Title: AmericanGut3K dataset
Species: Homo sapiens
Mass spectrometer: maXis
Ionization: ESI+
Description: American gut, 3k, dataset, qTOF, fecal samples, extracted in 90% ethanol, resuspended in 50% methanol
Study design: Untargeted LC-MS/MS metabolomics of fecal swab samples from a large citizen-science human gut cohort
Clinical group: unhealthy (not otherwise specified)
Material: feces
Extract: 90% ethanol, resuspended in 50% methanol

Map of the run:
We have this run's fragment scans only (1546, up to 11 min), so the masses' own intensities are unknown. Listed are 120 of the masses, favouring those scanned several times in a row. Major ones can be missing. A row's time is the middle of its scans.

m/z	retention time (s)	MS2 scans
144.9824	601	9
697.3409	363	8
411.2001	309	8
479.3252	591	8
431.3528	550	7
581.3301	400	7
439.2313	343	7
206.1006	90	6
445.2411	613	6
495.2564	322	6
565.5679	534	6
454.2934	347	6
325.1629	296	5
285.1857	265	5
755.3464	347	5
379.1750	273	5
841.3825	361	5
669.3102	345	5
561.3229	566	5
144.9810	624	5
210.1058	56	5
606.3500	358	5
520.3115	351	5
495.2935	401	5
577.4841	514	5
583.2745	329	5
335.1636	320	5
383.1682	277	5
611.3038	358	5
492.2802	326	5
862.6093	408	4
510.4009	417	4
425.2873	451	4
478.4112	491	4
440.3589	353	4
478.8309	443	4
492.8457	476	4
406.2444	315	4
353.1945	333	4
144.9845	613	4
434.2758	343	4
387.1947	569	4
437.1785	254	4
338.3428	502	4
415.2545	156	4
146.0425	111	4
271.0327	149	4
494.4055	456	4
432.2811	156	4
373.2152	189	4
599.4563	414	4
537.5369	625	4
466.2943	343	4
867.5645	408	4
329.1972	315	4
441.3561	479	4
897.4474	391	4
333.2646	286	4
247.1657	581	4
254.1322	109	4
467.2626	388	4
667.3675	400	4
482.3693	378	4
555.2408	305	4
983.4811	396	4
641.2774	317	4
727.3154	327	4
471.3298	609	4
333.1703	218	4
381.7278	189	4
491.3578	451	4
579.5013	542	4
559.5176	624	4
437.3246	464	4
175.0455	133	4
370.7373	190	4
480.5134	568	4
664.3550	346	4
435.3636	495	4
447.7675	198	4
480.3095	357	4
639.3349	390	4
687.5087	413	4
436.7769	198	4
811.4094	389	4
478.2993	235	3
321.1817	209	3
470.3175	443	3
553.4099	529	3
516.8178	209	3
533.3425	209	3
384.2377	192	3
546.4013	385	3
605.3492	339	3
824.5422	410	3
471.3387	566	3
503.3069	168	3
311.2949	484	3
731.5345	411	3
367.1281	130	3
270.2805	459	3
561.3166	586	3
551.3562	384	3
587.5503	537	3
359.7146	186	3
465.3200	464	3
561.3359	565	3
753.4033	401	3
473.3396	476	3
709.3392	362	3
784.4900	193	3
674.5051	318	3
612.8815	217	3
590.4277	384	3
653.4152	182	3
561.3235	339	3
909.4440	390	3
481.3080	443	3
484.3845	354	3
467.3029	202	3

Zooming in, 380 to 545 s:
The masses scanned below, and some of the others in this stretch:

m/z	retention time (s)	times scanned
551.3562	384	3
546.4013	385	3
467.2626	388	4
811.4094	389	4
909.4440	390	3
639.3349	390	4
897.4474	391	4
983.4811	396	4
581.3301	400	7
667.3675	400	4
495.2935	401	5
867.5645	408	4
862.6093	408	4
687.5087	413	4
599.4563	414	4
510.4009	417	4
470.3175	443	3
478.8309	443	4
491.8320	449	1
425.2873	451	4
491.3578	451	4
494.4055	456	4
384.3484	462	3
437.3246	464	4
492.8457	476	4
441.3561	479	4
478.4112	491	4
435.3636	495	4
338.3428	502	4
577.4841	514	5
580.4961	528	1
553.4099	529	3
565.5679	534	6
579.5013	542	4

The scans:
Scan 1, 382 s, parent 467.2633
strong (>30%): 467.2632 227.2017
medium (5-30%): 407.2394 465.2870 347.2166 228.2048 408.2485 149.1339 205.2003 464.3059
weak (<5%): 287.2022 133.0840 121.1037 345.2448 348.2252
Tentative composition C23H40NaO8+. This scan alone may not settle the call.

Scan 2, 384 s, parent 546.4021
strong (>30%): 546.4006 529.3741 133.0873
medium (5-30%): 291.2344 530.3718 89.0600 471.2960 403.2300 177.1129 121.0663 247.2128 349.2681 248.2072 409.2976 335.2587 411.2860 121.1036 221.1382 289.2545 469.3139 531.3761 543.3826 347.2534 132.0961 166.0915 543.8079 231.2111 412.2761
Ion formula C29H56NO8+; adduct and structure open. This scan alone may not settle the call.
Annotated peaks: 546.4006: precursor | 529.3741: C29H53O8+ | 469.3139: C26H45O7+ | 403.2300: C20H35O8+ | 231.2111: C17H27+

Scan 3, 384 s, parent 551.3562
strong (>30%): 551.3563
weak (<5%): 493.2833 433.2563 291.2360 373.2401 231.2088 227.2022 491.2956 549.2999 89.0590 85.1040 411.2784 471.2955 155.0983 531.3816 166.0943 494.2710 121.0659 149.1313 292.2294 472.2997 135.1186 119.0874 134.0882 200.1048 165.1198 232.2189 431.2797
Tentative composition C29H52NaO8+. Another ion of the same compound would help confirm this.

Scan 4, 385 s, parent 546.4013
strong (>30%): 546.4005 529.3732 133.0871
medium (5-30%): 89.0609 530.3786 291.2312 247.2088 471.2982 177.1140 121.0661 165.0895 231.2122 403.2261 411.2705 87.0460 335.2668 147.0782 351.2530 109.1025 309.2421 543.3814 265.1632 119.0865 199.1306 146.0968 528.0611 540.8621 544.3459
Ion formula C29H56NO8+; adduct and structure open. This scan alone may not settle the call.

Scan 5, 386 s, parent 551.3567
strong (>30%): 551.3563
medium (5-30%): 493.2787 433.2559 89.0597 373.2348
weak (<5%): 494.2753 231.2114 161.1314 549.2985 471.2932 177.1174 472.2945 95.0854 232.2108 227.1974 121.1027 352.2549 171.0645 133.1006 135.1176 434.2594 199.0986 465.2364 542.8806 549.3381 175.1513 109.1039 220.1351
[M+Na]+ of C29H52O8; a weak lead is CCCCCCCCCc1ccc(OCCOCCOCCOCCOCCOCCOCCO)cc1 or something close to it. Another ion of the same compound would help confirm this.
Annotated peaks: 551.3563: precursor | 493.2787: C25H42NaO8+ | 433.2559: C23H38NaO6+ | 373.2348: C21H34NaO4+ | 231.2114: C17H27+ | 171.0645: C8H11O4+ | 161.1314: C12H17+ | 135.1176: C10H15+ | 95.0854: C7H11+

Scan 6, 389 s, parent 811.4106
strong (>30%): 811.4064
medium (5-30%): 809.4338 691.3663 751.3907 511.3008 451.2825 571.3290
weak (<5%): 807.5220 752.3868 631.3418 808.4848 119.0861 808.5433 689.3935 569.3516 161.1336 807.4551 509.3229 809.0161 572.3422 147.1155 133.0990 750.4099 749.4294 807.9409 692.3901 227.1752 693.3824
Tentative composition C39H64NaO16+. This scan alone may not settle the call.
Annotated peaks: 811.4064: precursor | 689.3935: C31H61O16+ | 631.3418: C33H52NaO10+ | 571.3290: C26H51O13+ | 569.3516: C27H53O12+ | 511.3008: C29H44NaO6+ | 509.3229: C30H46NaO5+ | 451.2825: C27H40NaO4+ | 147.1155: C11H15+ | 119.0861: C9H11+

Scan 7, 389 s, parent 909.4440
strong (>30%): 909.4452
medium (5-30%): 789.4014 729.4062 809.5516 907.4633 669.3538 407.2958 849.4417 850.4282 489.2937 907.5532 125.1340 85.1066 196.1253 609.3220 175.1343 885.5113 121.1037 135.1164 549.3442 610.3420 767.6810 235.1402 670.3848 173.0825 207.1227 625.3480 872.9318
Tentative composition C44H70NaO18+.

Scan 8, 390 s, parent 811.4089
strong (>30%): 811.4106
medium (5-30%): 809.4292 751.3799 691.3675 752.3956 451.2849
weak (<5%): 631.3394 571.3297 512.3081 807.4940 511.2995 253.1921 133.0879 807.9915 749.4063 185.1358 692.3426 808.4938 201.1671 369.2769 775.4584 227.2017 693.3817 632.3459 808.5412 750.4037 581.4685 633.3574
Tentative composition C39H64NaO16+. This scan alone may not settle the call.

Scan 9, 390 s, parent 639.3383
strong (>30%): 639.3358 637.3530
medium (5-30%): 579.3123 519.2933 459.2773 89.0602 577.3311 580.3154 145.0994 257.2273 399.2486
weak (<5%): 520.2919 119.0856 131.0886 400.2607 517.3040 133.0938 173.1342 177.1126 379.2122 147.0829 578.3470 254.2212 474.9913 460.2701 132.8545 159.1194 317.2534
Tentative composition C31H52NaO12+. This scan alone may not settle the call.
Annotated peaks: 639.3358: precursor | 579.3123: C29H48NaO10+ | 577.3311: C30H50NaO9+ | 459.2773: C20H43O11+ | 399.2486: C23H36NaO4+ | 379.2122: C21H31O6+ | 257.2273: C19H29+ | 177.1126: C8H17O4+ | 119.0856: C9H11+ | 89.0602: C4H9O2+

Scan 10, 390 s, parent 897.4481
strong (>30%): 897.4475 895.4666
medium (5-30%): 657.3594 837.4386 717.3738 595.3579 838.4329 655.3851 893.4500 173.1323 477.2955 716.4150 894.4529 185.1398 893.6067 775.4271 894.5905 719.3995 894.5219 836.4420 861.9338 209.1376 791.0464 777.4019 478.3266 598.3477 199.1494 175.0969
Tentative composition C43H70NaO18+. This scan alone may not settle the call.

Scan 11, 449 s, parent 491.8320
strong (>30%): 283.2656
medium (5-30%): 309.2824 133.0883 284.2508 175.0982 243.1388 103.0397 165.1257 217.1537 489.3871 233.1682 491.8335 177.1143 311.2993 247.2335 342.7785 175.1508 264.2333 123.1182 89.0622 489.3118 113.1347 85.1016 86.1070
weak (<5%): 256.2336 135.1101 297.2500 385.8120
Low-mass fragments fit 103.0397 C4H7O3+, 85.1016 C6H13+.

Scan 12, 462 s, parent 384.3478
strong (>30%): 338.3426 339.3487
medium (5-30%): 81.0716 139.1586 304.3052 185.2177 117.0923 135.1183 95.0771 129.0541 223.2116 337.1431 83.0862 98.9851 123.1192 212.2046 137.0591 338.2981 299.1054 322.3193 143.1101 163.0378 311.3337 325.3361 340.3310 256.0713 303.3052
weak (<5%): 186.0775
Ion formula C23H46NO3+; adduct and structure open.
Annotated peaks: 338.3426: C22H44NO+ | 303.3052: C22H39+ | 137.0591: C8H9O2+ | 129.0541: C6H9O3+ | 83.0862: C6H11+

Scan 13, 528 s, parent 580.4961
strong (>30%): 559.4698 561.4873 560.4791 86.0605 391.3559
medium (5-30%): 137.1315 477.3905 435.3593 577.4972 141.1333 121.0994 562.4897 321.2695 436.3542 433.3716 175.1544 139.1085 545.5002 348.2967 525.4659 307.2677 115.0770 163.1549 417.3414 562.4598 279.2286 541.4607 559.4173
Low-mass fragments fit 163.1549 C6H19N4O+, 137.1315 C10H17+, 86.0605 C4H8NO+.

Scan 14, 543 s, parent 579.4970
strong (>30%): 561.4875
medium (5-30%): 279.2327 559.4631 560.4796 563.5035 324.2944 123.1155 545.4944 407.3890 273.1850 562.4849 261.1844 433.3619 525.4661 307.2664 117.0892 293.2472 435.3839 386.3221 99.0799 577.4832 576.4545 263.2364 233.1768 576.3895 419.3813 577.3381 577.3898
Tentative composition C36H67O5+.
Annotated peaks: 561.4875: C36H65O4+ | 560.4796: C36H64O4+• | 525.4661: C36H61O2+ | 435.3839: C28H51O3+ | 407.3890: C27H51O2+ | 293.2472: C19H33O2+ | 279.2327: C18H31O2+ | 273.1850: C18H25O2+ | 263.2364: C18H31O+ | 261.1844: C17H25O2+ | 99.0799: C6H11O+

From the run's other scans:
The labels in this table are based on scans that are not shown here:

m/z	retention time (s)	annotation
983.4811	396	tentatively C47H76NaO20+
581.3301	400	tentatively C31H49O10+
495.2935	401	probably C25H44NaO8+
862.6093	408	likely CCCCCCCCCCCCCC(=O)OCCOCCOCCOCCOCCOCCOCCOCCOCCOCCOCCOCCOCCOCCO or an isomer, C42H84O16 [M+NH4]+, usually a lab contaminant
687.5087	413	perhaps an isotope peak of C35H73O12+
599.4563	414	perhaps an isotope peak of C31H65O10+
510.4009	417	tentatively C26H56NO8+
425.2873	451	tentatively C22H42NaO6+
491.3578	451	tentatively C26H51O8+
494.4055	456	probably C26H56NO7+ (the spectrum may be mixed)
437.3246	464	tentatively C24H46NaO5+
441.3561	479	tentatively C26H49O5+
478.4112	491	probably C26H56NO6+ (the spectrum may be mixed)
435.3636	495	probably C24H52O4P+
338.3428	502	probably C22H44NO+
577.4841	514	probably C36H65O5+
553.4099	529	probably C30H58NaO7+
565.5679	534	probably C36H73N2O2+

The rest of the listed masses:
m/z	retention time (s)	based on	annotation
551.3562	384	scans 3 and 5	tentatively CCCCCCCCCc1ccc(OCCOCCOCCOCCOCCOCCOCCO)cc1 or an isomer, C29H52O8 [M+Na]+, usually a lab contaminant
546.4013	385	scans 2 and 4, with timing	probably [M+NH4]+ of the molecule that gives 551.3562 (tentatively CCCCCCCCCc1ccc(OCCOCCOCCOCCOCCOCCOCCO)cc1 or an isomer), usually a lab contaminant
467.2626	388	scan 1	tentatively C23H40NaO8+
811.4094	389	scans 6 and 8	tentatively C39H64NaO16+
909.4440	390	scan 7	tentatively C44H70NaO18+
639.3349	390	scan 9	tentatively C31H52NaO12+
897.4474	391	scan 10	tentatively C43H70NaO18+
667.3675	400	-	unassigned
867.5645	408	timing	probably [M+Na]+ of the molecule that gives 862.6093 (C42H84O16), usually a lab contaminant
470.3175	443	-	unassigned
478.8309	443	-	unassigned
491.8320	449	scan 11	unassigned
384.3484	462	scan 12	C23H46NO3+
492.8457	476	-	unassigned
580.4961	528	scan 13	unassigned
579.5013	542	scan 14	tentatively C36H67O5+

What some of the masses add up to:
- At 384 s, 2 masses probably come from one molecule, tentatively CCCCCCCCCc1ccc(OCCOCCOCCOCCOCCOCCOCCO)cc1 or an isomer (C29H52O8), usually a lab contaminant: 551.3562 [M+Na]+ and 546.4013 [M+NH4]+.
- At 408 s, 2 masses probably come from one molecule, likely CCCCCCCCCCCCCC(=O)OCCOCCOCCOCCOCCOCCOCCOCCOCCOCCOCCOCCOCCOCCO or an isomer (C42H84O16), usually a lab contaminant: 862.6093 [M+NH4]+ and 867.5645 [M+Na]+.